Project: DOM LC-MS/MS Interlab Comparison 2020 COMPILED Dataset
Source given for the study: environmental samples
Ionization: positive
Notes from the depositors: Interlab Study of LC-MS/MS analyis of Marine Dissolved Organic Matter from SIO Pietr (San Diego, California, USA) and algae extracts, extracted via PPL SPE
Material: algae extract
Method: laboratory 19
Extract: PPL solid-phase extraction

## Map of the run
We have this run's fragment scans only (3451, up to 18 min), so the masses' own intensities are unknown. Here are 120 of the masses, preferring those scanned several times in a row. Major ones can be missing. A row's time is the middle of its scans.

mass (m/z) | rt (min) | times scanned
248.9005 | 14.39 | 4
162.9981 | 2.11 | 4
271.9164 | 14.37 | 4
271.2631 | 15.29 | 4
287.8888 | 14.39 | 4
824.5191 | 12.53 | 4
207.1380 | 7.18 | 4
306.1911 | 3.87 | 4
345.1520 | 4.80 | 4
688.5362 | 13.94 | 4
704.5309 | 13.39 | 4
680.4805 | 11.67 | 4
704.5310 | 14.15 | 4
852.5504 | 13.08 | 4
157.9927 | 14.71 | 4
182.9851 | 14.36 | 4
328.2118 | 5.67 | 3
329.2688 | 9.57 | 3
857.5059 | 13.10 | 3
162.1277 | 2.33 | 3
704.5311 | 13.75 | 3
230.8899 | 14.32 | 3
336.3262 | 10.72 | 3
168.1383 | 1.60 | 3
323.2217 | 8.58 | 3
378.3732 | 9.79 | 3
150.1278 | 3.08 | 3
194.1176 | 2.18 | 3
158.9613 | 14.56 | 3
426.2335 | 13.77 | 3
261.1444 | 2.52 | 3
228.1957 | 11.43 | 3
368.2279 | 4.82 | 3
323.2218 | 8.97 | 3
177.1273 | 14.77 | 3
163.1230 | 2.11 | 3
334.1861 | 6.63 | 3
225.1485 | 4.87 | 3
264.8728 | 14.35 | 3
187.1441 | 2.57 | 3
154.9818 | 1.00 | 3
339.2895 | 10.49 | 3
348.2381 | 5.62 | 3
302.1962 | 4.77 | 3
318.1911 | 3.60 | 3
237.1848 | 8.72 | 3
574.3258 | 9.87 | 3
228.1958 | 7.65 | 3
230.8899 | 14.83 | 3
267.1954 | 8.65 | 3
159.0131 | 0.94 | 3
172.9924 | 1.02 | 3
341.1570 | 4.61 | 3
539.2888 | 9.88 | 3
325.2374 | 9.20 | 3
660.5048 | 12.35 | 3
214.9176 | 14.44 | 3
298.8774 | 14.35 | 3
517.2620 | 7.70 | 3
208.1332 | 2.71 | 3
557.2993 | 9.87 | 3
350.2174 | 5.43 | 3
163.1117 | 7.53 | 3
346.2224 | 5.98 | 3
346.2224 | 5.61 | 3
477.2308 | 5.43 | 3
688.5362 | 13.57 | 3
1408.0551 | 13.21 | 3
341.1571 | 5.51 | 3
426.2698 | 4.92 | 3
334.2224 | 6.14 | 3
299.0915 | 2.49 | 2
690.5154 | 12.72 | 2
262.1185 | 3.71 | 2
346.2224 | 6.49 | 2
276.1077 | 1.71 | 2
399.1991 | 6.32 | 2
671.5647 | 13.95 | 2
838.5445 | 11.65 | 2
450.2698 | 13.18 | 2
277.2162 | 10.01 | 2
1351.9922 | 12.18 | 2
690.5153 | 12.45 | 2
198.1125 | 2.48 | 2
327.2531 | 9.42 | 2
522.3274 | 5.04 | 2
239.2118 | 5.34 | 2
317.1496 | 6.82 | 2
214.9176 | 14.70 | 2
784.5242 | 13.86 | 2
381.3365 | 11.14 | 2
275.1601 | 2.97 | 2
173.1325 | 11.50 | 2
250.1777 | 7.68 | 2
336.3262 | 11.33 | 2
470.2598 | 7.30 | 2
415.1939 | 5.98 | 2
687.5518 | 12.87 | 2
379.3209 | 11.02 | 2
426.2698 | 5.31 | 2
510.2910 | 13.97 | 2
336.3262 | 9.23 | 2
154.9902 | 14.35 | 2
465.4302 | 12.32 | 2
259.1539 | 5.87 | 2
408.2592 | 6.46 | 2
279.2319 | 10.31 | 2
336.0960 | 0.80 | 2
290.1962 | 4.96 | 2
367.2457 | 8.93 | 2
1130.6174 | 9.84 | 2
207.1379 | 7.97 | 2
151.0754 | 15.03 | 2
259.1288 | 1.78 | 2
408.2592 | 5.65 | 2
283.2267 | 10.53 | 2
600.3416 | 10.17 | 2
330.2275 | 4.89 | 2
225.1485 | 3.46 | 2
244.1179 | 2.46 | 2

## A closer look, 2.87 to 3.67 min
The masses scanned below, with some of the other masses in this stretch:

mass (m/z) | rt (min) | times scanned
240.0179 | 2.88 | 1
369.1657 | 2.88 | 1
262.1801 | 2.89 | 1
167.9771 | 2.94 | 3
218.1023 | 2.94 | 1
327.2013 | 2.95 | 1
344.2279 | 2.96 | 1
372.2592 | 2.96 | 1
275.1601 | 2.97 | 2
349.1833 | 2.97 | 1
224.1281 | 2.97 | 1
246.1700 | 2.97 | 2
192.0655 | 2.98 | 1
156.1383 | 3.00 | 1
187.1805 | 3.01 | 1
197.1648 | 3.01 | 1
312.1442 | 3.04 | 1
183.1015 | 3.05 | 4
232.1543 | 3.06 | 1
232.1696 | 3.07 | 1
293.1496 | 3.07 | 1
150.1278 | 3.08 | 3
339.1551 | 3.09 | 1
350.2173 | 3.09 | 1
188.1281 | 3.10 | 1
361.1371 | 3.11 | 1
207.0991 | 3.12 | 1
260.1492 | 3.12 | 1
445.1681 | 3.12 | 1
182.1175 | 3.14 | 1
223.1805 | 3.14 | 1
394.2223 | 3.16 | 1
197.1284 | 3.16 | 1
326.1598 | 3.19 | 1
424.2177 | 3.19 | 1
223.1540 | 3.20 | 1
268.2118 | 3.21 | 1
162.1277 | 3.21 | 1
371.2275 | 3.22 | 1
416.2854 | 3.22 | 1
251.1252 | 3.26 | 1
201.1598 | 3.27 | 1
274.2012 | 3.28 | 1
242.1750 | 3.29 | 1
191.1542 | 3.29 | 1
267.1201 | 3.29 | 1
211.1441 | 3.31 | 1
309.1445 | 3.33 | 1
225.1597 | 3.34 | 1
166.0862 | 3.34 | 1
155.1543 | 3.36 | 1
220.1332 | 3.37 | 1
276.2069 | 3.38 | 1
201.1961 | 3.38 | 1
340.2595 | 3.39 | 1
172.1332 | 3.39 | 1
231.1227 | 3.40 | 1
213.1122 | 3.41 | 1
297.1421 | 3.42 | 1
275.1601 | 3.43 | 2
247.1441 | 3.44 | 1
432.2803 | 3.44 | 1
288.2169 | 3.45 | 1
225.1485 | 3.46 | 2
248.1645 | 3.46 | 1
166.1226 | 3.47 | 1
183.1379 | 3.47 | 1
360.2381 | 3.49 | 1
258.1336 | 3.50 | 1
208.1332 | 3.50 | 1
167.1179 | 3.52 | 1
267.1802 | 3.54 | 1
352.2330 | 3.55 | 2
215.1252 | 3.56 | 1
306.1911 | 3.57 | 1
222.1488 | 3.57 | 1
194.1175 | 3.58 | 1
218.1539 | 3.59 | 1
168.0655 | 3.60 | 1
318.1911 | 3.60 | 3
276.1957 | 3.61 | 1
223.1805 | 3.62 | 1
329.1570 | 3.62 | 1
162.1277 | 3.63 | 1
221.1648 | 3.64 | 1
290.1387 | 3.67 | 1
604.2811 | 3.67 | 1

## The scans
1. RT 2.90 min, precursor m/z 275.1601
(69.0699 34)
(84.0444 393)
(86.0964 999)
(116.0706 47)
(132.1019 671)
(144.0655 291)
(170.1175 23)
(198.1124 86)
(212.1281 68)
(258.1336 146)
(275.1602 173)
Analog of gamma-Glutamylleucine (CC(C)CC(NC(=O)CCC(N)C(=O)O)C(=O)O); mass difference +14.0157, +CH2. 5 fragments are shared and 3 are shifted. Likely C12H22N2O5, observed as [M+H]+. Suggests one more CH2 (methylated form or homolog).
Peak assignments:
- 84.0444: C4H6NO+ (C8H17NO4 lost)
- 86.0964: C5H12N+ (C7H11NO5 lost)
- 116.0706: C5H10NO2+ (C7H13NO3 lost)
- 132.1019: C6H14NO2+ (C6H9NO3 lost)
- 144.0655: C6H10NO3+ (C6H13NO2 lost)
- 170.1175: C9H16NO2+ (C3H7NO3 lost)
- 198.1124: C10H16NO3+ (C2H7NO2 lost)
- 212.1281: C11H18NO3+ (CH5NO2 lost)
- 258.1336: C12H20NO5+ (NH3 lost)
- 275.1602: precursor

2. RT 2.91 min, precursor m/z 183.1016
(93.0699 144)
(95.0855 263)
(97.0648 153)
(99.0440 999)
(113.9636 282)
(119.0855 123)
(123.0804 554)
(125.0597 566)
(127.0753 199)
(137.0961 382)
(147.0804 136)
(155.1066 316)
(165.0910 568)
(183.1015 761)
Ion formula C10H15O3+; adduct and structure open.
Peak assignments:
- 93.0699: C7H9+ (C3H6O3 lost)
- 95.0855: C7H11+ (C3H4O3 lost)
- 97.0648: C6H9O+ (C4H6O2 lost)
- 99.0440: C5H7O2+ (C5H8O lost)
- 119.0855: C9H11+ (CH2O2 + H2O lost)
- 125.0597: C7H9O2+ (C3H6O lost)
- 127.0753: C7H11O2+ (C3H4O lost)
- 147.0804: C10H11O+ (2 H2O lost)
- 155.1066: C9H15O2+ (CO lost)
- 165.0910: C10H13O2+ (H2O lost)
- 183.1015: precursor

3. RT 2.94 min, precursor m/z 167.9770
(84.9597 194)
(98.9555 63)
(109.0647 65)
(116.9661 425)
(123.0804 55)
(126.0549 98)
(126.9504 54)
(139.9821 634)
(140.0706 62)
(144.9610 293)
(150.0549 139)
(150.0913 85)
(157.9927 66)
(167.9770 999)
Mass differences fit CO to 139.9821. No formula scored well. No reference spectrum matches.

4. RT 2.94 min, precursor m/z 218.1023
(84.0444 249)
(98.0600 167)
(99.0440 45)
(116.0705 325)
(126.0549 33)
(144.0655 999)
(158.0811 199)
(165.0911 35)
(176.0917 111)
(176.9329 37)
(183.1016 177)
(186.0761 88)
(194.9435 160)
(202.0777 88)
Tentatively 2-(butanoylamino)pentanedioic acid, CCCC(=O)NC(CCC(=O)O)C(=O)O or a related isomer (C9H15NO5, [M+H]+). Class: Carboxylic acids and derivatives.
Peak assignments:
- 84.0444: C4H6NO+ (C5H10O4 lost)
- 98.0600: C5H8NO+ (C4H8O4 lost)
- 99.0440: C5H7O2+ (C4H9NO3 lost)
- 116.0705: C5H10NO2+ (C4H6O3 lost)
- 144.0655: C6H10NO3+ (C3H6O2 lost)
- 158.0811: C7H12NO3+ (C2H4O2 lost)
- 176.0917: C7H14NO4+ (C2H2O lost)
- 186.0761: C8H12NO4+ (CH4O lost)

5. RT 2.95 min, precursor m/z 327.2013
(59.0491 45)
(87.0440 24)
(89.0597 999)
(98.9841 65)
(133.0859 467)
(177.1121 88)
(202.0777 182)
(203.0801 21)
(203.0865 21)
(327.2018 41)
[M+H]+ of C14H30O8: heptaethylene glycol, OCCOCCOCCOCCOCCOCCOCCO. Class: Organooxygen compounds.
Peak assignments:
- 59.0491: C3H7O+
- 89.0597: C4H9O2+ from *CCOCCO
- 133.0859: C6H13O3+ from *CCOCCOCCO
- 177.1121: C8H17O4+ from *CCOCCOCCOCCO
- 327.2018: precursor
Ranked candidates for C14H30O8 [M+H]+:
- heptaethylene glycol, OCCOCCOCCOCCOCCOCCOCCO: 0.96
- other: 0.04

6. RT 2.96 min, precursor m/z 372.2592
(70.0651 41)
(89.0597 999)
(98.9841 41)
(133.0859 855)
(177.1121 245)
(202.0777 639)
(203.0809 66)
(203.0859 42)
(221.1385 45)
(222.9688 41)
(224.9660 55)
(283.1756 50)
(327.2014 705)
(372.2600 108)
Ion C16H38NO8+, likely [M+NH4]+ of C16H34O8; structure open. Class: Organooxygen compounds.
Peak assignments:
- 89.0597: C4H9O2+
- 133.0859: C6H13O3+
- 177.1121: C8H17O4+
- 283.1756: C12H27O7+ (C4H11NO lost)
- 327.2014: C14H31O8+ (C2H7N lost)
- 372.2600: precursor

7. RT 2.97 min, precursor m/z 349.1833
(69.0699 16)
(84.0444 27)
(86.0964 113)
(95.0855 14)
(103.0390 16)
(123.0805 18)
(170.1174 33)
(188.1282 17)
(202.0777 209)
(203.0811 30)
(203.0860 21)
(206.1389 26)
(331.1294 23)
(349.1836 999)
Elutes with scan 5, and together they fit one molecule, C14H30O8, as [M+H]+ there and [M+Na]+ here. Without that clue: Small ions: 170.1174 C9H16NO2+, 103.0390 C4H7O3+, 95.0855 C7H11+, 86.0964 C5H12N+, 84.0444 C4H6NO+, 69.0699 C5H9+. Often a marker: 86.0964 (leucine or isoleucine immonium); isomers are possible. No formula scored well. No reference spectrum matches.

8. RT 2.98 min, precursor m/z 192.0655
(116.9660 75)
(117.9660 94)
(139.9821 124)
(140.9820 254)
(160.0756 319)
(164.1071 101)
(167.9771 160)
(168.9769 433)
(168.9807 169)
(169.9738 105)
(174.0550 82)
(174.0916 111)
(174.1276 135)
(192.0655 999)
Tentative composition C10H10NO3+. Another ion of the same compound would help confirm this.

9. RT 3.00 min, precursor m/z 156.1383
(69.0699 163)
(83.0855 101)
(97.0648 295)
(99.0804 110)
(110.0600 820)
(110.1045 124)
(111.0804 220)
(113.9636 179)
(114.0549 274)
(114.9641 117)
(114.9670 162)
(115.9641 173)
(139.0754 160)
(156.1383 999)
Tentative composition C9H18NO+.

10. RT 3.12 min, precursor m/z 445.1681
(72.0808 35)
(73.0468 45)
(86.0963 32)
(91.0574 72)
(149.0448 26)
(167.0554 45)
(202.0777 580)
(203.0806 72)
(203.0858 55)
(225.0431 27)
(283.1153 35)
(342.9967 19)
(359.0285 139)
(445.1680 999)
Small ions: 86.0963 C5H12N+, 72.0808 C4H10N+. No formula scored well. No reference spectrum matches.

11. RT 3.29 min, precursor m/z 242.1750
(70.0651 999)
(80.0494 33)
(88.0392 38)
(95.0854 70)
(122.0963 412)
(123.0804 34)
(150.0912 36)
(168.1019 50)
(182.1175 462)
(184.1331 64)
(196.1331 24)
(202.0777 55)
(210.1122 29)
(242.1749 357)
Ion C13H24NO3+, likely [M+H]+ of C13H23NO3; structure open.
Peak assignments:
- 70.0651: C4H8N+ (C9H16O3 lost)
- 95.0854: C7H11+ (C6H13NO3 lost)
- 122.0963: C8H12N+ (C5H12O3 lost)
- 168.1019: C9H14NO2+ (C4H10O lost)
- 182.1175: C10H16NO2+ (C3H8O lost)
- 184.1331: C10H18NO2+ (C3H6O lost)
- 242.1749: precursor

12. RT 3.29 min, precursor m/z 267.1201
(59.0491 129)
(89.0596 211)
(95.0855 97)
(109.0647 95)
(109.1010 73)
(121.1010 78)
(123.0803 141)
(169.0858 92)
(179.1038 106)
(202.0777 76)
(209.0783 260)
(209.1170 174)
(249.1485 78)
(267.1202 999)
Ion C12H20NaO5+, likely [M+Na]+ of C12H20O5; structure open. This scan alone may not settle the call.
Peak assignments:
- 59.0491: C3H7O+
- 89.0596: C4H9O2+ (C8H11NaO3 lost)
- 95.0855: C7H11+ (C5H9NaO5 lost)
- 109.0647: C7H9O+ (C5H11NaO4 lost)
- 109.1010: C8H13+ (C4H7NaO5 lost)
- 169.0858: C9H13O3+ (C3H7NaO2 lost)
- 179.1038: C9H16NaO2+ (C3H4O3 lost)
- 209.0783: C9H14NaO4+ (C3H6O lost)
- 209.1170: C12H17O3+
- 267.1202: precursor

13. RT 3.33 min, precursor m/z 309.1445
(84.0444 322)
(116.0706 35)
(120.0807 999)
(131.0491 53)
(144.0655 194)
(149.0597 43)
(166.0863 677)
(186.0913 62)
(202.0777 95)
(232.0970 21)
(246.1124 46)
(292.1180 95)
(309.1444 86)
Ion C15H21N2O5+, likely [M+H]+ of C15H20N2O5; structure open. Class: Carboxylic acids and derivatives.
Peak assignments:
- 84.0444: C4H6NO+
- 120.0807: C8H10N+ (C7H11NO5 lost)
- 131.0491: C9H7O+ (C6H14N2O4 lost)
- 144.0655: C6H10NO3+ (C9H11NO2 lost)
- 149.0597: C9H9O2+ (C6H12N2O3 lost)
- 166.0863: C9H12NO2+ (C6H9NO3 lost)
- 186.0913: C12H12NO+ (C3H9NO4 lost)
- 246.1124: C14H16NO3+ (CH5NO2 lost)
- 292.1180: C15H18NO5+ (NH3 lost)
- 309.1444: precursor
Ranked candidates for C15H20N2O5 [M+H]+:
- COC(=O)C(N)CCC(=O)NC(Cc1ccccc1)C(=O)O (in silico): 0.16
- other: 0.84

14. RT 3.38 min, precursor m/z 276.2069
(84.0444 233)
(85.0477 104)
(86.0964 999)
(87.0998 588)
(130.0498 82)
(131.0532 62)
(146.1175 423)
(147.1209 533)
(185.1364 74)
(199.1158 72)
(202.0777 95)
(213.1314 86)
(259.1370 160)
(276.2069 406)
Small ions: 86.0964 C5H12N+, 84.0444 C4H6NO+. Often a marker: 84.0444 (glutamate or glutamine fragment); isomers are possible. No formula scored well. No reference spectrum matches.

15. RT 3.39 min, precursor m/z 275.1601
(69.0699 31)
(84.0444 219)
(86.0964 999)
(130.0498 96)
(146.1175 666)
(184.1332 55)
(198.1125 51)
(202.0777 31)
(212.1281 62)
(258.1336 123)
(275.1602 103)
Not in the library, but it fragments like gamma-Glutamylleucine (CC(C)CC(NC(=O)CCC(N)C(=O)O)C(=O)O) offset by +14.0157 = +CH2. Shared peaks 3, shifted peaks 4. Formula C12H22N2O5, [M+H]+. Likely change: one more CH2 (methylated form or homolog).
Peak assignments:
- 84.0444: C4H6NO+ (C8H17NO4 lost)
- 86.0964: C5H12N+ (C7H11NO5 lost)
- 130.0498: C5H8NO3+ (C7H15NO2 lost)
- 146.1175: C7H16NO2+ (C5H7NO3 lost)
- 184.1332: C10H18NO2+ (C2H5NO3 lost)
- 198.1125: C10H16NO3+ (C2H7NO2 lost)
- 212.1281: C11H18NO3+ (CH5NO2 lost)
- 258.1336: C12H20NO5+ (NH3 lost)
- 275.1602: precursor

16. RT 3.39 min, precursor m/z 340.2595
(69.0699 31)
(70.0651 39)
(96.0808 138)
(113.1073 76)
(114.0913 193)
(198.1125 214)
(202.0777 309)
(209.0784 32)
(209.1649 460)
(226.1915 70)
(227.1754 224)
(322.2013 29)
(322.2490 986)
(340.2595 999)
Ion C18H34N3O3+, likely [M+H]+ of C18H33N3O3; structure open.
Peak assignments:
- 96.0808: C6H10N+
- 113.1073: C6H13N2+
- 114.0913: C6H12NO+
- 198.1125: C10H16NO3+ (C8H18N2 lost)
- 209.1649: C12H21N2O+ (C6H13NO2 lost)
- 226.1915: C12H24N3O+ (C6H10O2 lost)
- 227.1754: C12H23N2O2+ (C6H11NO lost)
- 322.2490: C18H32N3O2+ (H2O lost)
- 340.2595: precursor
Ranked candidates:
- O=C1CCCCCNC(=O)CCCCCNC(=O)CCCCCN1 as [M+H]+: 0.52
- 6-[6-(6-aminohexanoylamino)hexanoylamino]hexanoic acid, NCCCCCC(=O)NCCCCCC(=O)NCCCCCC(=O)O as [M+H-H2O]+: 0.04
- other: 0.44

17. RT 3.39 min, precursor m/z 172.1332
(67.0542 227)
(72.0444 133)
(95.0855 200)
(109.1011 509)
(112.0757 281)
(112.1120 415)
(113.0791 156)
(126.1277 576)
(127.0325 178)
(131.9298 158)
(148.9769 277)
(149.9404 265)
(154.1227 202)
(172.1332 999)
Ion formula C9H18NO2+; adduct and structure open.
Peak assignments:
- 67.0542: C5H7+ (C4H11NO2 lost)
- 72.0444: C3H6NO+ (C6H12O lost)
- 95.0855: C7H11+ (C2H7NO2 lost)
- 109.1011: C8H13+ (CH5NO2 lost)
- 112.0757: C6H10NO+ (C3H8O lost)
- 112.1120: C7H14N+ (C2H4O2 lost)
- 126.1277: C8H16N+ (CH2O2 lost)
- 154.1227: C9H16NO+ (H2O lost)
- 172.1332: precursor

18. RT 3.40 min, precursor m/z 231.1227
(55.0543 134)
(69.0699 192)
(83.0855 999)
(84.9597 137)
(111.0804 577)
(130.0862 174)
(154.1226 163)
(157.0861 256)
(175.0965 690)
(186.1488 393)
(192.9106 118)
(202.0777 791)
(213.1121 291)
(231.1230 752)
Mass differences fit H2O to 213.1121, C6H10O5 to 69.0699. Small ions: 157.0861 C8H13O3+, 154.1226 C9H16NO+, 111.0804 C7H11O+, 83.0855 C6H11+, 69.0699 C5H9+, 55.0543 C4H7+. No formula scored well. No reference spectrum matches.

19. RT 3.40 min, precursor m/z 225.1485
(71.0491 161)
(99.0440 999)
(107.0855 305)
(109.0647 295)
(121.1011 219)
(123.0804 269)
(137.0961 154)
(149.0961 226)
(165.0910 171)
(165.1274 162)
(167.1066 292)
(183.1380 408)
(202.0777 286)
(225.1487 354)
Ion formula C13H21O3+; adduct and structure open.
Peak assignments:
- 71.0491: C4H7O+ (C9H14O2 lost)
- 99.0440: C5H7O2+ (C8H14O lost)
- 107.0855: C8H11+ (C5H10O3 lost)
- 109.0647: C7H9O+ (C6H12O2 lost)
- 149.0961: C10H13O+ (C3H8O2 lost)
- 165.0910: C10H13O2+ (C3H8O lost)
- 165.1274: C11H17O+ (C2H4O2 lost)
- 167.1066: C10H15O2+ (C3H6O lost)
- 183.1380: C11H19O2+ (C2H2O lost)
- 225.1487: precursor

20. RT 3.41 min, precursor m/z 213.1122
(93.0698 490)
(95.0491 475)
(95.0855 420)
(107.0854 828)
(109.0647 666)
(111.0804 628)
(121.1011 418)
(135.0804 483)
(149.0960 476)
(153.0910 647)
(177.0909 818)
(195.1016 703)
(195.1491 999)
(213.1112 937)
Ion formula C11H17O4+; adduct and structure open.
Peak assignments:
- 93.0698: C7H9+ (C4H8O4 lost)
- 95.0491: C6H7O+ (C5H10O3 lost)
- 95.0855: C7H11+ (C4H6O4 lost)
- 107.0854: C8H11+ (C3H6O4 lost)
- 109.0647: C7H9O+ (C4H8O3 lost)
- 111.0804: C7H11O+ (C4H6O3 lost)
- 135.0804: C9H11O+ (C2H6O3 lost)
- 149.0960: C10H13O+ (CH2O2 + H2O lost)
- 153.0910: C9H13O2+ (C2H4O2 lost)
- 177.0909: C11H13O2+ (2 H2O lost)
- 195.1016: C11H15O3+ (H2O lost)
- 213.1112: precursor

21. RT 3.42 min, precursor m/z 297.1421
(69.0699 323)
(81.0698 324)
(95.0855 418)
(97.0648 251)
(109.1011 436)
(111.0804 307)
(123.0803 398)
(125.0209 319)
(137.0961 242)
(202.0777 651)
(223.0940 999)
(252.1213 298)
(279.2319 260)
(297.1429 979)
Appears at about the same time as scan 15, and together they fit one molecule, C12H22N2O5, as [M+H]+ there and [M+Na]+ here. That would make the ion C12H22N2NaO5+.
Peak assignments:
- 69.0699: C5H9+
- 81.0698: C6H9+
- 95.0855: C7H11+
- 97.0648: C6H9O+
- 109.1011: C8H13+ (C4H9N2NaO5 lost)
- 111.0804: C7H11O+ (C5H11N2NaO4 lost)
- 125.0209: C4H6NaO3+ (C8H16N2O2 lost)
- 223.0940: C10H16NaO4+ (C2H6N2O lost)
- 252.1213: C11H19NNaO4+ (CH3NO lost)
- 297.1429: precursor

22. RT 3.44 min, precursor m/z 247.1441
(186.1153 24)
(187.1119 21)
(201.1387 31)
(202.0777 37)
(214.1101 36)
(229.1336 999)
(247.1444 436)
Ion formula C14H19N2O2+; adduct and structure open.
Peak assignments:
- 229.1336: C14H17N2O+ (H2O lost)
- 247.1444: precursor

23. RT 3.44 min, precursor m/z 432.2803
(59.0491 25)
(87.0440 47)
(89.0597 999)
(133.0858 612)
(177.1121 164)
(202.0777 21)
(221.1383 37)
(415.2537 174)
[M+NH4]+ of C18H38O10, probably Nonaethylene glycol, OCCOCCOCCOCCOCCOCCOCCOCCOCCO. Class: Organooxygen compounds.
Peak assignments:
- 87.0440: C4H7O2+
- 89.0597: C4H9O2+ from *CCOCCO
- 133.0858: C6H13O3+ from *CCOCCOCCO
- 177.1121: C8H17O4+ from *CCOCCOCCOCCO
- 415.2537: C18H39O10+ (NH3 lost)
Ranked candidates for C18H38O10 [M+NH4]+:
- Nonaethylene glycol, OCCOCCOCCOCCOCCOCCOCCOCCOCCO: 0.88
- other: 0.12

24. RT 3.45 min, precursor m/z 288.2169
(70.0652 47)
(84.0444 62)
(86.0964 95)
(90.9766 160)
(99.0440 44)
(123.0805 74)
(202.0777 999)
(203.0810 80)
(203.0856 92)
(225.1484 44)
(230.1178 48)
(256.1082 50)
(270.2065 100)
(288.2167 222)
Tentative composition C15H30NO4+. The call may need more than this one scan. Much of the strong signal is not assigned to this ion.

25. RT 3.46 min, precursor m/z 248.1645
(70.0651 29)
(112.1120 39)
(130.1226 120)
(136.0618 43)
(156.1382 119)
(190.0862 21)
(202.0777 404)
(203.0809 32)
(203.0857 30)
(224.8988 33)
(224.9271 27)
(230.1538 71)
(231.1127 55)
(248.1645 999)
Ion C15H22NO2+, likely [M+H]+ of C15H21NO2; structure open.

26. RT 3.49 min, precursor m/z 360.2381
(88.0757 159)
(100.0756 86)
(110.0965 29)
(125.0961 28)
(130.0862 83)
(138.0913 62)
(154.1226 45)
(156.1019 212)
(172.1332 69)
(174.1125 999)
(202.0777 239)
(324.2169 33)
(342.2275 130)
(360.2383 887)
Ion C18H34NO6+, likely [M+H]+ of C18H33NO6; structure open.
Peak assignments:
- 88.0757: C4H10NO+
- 100.0756: C5H10NO+
- 130.0862: C6H12NO2+
- 138.0913: C8H12NO+
- 154.1226: C9H16NO+
- 156.1019: C8H14NO2+
- 172.1332: C9H18NO2+ (C9H16O4 lost)
- 174.1125: C8H16NO3+ (C10H18O3 lost)
- 342.2275: C18H32NO5+ (H2O lost)
- 360.2383: precursor

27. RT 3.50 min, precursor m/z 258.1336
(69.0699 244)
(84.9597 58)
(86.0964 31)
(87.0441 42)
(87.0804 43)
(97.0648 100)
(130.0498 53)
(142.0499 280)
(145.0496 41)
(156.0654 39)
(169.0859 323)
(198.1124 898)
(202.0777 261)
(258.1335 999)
Appears at about the same time as scan 15, and the two masses fit one molecule, C12H22N2O5, as [M+H]+ there and [M+H-NH3]+ here. The ion is then C12H20NO5+.
Peak assignments:
- 69.0699: C5H9+ (C7H11NO5 lost)
- 87.0441: C4H7O2+ (C8H13NO3 lost)
- 87.0804: C5H11O+ (C7H9NO4 lost)
- 97.0648: C6H9O+ (C6H11NO4 lost)
- 130.0498: C5H8NO3+ (C7H12O2 lost)
- 142.0499: C6H8NO3+ (C6H12O2 lost)
- 145.0496: C6H9O4+ (C6H11NO lost)
- 156.0654: C7H10NO3+ (C5H10O2 lost)
- 169.0859: C9H13O3+ (C3H7NO2 lost)
- 198.1124: C10H16NO3+ (C2H4O2 lost)
- 258.1335: precursor

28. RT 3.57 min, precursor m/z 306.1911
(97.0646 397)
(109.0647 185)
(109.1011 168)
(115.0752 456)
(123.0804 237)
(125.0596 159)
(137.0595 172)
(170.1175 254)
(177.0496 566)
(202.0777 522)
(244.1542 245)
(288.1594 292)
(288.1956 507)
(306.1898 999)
Tentative composition C14H28NO6+. The call may need more than this one scan.
Peak assignments:
- 97.0646: C6H9O+
- 109.0647: C7H9O+
- 109.1011: C8H13+ (C6H15NO6 lost)
- 115.0752: C6H11O2+ (C8H17NO4 lost)
- 125.0596: C7H9O2+
- 137.0595: C8H9O2+
- 170.1175: C9H16NO2+ (C5H12O4 lost)
- 244.1542: C12H22NO4+ (C2H6O2 lost)
- 306.1898: precursor

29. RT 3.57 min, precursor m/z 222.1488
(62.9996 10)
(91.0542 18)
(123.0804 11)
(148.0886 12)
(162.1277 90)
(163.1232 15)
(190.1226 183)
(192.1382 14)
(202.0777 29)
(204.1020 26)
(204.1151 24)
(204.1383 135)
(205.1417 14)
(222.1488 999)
Tentative composition C13H20NO2+.
Peak assignments:
- 91.0542: C7H7+ (C6H13NO2 lost)
- 162.1277: C11H16N+ (C2H4O2 lost)
- 190.1226: C12H16NO+ (CH4O lost)
- 192.1382: C12H18NO+ (CH2O lost)
- 204.1151: C13H16O2+•
- 204.1383: C13H18NO+ (H2O lost)
- 222.1488: precursor

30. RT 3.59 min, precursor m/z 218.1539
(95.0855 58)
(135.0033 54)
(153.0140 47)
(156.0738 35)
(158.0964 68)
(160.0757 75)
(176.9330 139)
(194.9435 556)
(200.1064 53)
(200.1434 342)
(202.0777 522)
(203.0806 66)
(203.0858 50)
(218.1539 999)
Tentative composition C14H20NO+.

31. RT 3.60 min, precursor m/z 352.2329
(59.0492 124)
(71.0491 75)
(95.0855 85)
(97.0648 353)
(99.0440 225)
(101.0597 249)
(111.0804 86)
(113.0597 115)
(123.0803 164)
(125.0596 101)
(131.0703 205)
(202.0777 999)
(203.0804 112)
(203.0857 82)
Ion C16H34NO7+, likely [M+NH4]+ of C16H30O7; structure open.
Peak assignments:
- 59.0492: C3H7O+
- 71.0491: C4H7O+
- 95.0855: C7H11+
- 97.0648: C6H9O+
- 99.0440: C5H7O2+
- 101.0597: C5H9O2+
- 111.0804: C7H11O+
- 113.0597: C6H9O2+
- 125.0596: C7H9O2+
- 131.0703: C6H11O3+

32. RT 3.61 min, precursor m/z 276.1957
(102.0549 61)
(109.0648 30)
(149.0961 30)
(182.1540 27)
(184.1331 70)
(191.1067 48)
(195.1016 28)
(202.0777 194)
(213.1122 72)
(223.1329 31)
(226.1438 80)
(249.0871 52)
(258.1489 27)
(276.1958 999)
Tentative composition C17H26NO2+. Another ion of the same compound would help confirm this.

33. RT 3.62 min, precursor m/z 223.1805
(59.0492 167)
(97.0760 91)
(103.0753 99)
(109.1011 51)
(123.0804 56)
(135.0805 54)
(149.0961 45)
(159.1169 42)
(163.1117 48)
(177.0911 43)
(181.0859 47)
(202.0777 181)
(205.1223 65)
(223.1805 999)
Ion C13H23N2O+, likely [M+H]+ of C13H22N2O; structure open. This scan alone may not settle the call.
Peak assignments:
- 59.0492: C3H7O+ (C10H16N2 lost)
- 97.0760: C5H9N2+ (C8H14O lost)
- 109.1011: C8H13+ (C5H10N2O lost)
- 135.0805: C9H11O+ (C4H12N2 lost)
- 149.0961: C10H13O+ (C3H10N2 lost)
- 159.1169: C12H15+
- 163.1117: C11H15O+ (C2H8N2 lost)
- 223.1805: precursor
Ranked candidates for C13H22N2O [M+H]+:
- CNCCCNC(=O)C1C2C3CCC(C3)C12: 0.14
- other: 0.86

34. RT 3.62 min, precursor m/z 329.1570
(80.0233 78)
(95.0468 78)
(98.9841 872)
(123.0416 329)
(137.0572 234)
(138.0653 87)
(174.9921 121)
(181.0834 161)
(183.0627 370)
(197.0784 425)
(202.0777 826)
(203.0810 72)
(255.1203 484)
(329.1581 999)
Tentative composition C14H26NaO7+.
Peak assignments:
- 95.0468: C4H8NaO+
- 123.0416: C5H8NaO2+
- 137.0572: C6H10NaO2+ (C8H16O5 lost)
- 181.0834: C8H14NaO3+ (C6H12O4 lost)
- 183.0627: C7H12NaO4+ (C7H14O3 lost)
- 197.0784: C8H14NaO4+ (C6H12O3 lost)
- 255.1203: C11H20NaO5+ (C3H6O2 lost)
- 329.1581: precursor

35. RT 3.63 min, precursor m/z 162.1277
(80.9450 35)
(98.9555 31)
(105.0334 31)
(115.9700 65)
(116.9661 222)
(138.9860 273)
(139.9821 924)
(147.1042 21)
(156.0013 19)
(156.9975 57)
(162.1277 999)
Reads as inorganic or metal-containing ion.

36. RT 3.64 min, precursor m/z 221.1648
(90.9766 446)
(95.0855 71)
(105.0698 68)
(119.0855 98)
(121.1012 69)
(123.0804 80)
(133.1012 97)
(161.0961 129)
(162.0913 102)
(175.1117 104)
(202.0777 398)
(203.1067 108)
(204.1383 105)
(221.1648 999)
Tentative composition C13H21N2O+. Another ion of the same compound would help confirm this.

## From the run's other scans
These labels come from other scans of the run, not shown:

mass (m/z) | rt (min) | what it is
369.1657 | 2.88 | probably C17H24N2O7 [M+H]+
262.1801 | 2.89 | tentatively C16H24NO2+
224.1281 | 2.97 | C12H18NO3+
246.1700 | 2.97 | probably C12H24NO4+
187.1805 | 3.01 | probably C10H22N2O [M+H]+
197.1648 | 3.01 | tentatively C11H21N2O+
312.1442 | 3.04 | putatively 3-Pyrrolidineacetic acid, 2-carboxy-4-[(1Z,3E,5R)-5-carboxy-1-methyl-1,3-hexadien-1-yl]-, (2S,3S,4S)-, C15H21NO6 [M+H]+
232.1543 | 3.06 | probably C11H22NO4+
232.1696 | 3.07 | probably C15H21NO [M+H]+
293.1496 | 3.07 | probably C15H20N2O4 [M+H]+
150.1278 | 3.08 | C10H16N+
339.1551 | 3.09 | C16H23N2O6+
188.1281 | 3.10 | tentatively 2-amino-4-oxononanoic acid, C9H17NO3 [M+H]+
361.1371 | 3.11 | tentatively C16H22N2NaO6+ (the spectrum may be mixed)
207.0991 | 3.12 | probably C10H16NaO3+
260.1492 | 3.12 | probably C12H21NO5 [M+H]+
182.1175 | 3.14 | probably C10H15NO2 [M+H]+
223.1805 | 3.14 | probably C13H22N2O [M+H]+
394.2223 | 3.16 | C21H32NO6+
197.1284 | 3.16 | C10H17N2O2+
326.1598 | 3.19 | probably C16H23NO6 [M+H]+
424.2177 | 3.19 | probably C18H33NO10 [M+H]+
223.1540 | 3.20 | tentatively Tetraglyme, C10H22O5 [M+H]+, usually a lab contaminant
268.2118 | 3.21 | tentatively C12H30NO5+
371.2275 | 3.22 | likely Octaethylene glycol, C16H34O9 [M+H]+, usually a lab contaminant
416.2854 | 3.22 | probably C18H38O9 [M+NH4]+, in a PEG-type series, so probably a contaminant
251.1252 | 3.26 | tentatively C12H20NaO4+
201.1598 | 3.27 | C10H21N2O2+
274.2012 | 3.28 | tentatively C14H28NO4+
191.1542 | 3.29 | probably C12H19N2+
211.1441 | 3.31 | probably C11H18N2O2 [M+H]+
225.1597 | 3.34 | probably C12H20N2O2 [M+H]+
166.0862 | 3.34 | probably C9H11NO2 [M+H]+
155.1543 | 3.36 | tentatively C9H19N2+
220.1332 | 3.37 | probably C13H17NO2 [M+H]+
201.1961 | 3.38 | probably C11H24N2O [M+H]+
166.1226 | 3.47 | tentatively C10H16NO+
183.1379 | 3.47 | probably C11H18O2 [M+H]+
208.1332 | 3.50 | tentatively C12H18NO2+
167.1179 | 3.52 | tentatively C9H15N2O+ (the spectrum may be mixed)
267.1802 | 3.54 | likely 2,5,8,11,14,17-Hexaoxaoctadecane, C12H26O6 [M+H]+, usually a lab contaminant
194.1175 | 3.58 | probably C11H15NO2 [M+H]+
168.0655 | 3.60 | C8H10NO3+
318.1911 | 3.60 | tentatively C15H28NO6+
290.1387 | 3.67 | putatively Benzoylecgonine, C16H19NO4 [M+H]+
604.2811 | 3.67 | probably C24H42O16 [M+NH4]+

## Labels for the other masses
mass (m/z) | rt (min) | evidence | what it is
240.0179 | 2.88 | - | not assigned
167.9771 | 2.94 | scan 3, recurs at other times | not assigned (perhaps background, or a peak's tail)
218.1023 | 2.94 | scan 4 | tentatively 2-(butanoylamino)pentanedioic acid or an isomer, C9H15NO5 [M+H]+
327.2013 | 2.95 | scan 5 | heptaethylene glycol, C14H30O8 [M+H]+, usually a lab contaminant
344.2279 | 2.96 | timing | probably [M+NH4]+ of the molecule that gives 327.2013 (heptaethylene glycol), usually a lab contaminant
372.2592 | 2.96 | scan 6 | probably C16H34O8 [M+NH4]+, in a PEG-type series, so probably a contaminant
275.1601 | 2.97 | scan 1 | probably C12H22N2O5 [M+H]+
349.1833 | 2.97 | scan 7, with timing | probably [M+Na]+ of the molecule that gives 327.2013 (heptaethylene glycol), usually a lab contaminant
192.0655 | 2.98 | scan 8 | tentatively C10H10NO3+
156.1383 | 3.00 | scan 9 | tentatively C9H18NO+
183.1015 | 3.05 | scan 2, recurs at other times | C10H15O3+ (perhaps background, or a peak's tail)
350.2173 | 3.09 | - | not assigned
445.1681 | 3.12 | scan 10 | not assigned
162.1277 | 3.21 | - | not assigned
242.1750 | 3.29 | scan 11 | probably C13H23NO3 [M+H]+
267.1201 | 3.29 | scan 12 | probably C12H20O5 [M+Na]+
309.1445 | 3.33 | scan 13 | probably C15H20N2O5 [M+H]+
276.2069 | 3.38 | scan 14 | not assigned
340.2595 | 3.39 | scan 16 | probably C18H33N3O3 [M+H]+
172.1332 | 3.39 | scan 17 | C9H18NO2+
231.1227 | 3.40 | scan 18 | not assigned
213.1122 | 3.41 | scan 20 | C11H17O4+
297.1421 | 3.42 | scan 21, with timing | probably [M+Na]+ of the molecule that gives 275.1601 (C12H22N2O5)
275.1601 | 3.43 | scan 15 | probably C12H22N2O5 [M+H]+
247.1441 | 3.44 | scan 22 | C14H19N2O2+
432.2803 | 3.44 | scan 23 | likely Nonaethylene glycol, C18H38O10 [M+NH4]+, usually a lab contaminant
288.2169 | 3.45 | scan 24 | tentatively C15H30NO4+ (the spectrum may be mixed)
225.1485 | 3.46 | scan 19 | C13H21O3+
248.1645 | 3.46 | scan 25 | probably C15H21NO2 [M+H]+
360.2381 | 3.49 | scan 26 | probably C18H33NO6 [M+H]+
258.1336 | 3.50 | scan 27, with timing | probably [M+H-NH3]+ of the molecule that gives 275.1601 (C12H22N2O5)
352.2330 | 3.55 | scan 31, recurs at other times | probably C16H30O7 [M+NH4]+ (perhaps background, or a peak's tail)
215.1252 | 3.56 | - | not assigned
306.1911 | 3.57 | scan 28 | tentatively C14H28NO6+
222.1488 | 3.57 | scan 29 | tentatively C13H20NO2+
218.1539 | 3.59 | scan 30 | tentatively C14H20NO+
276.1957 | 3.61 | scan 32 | tentatively C17H26NO2+
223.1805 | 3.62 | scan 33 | probably C13H22N2O [M+H]+
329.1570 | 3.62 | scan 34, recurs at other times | tentatively C14H26NaO7+ (perhaps background, or a peak's tail)
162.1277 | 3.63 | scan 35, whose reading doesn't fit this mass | not assigned
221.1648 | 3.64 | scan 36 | tentatively C13H21N2O+

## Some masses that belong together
- At 2.95 min, 3 masses probably come from one molecule, heptaethylene glycol (C14H30O8), usually a lab contaminant: 327.2013 [M+H]+, 349.1833 [M+Na]+ and 344.2279 [M+NH4]+.
- At 3.43 min, 3 masses probably come from one molecule, C12H22N2O5: 275.1601 [M+H]+, 297.1421 [M+Na]+ and 258.1336 [M+H-NH3]+.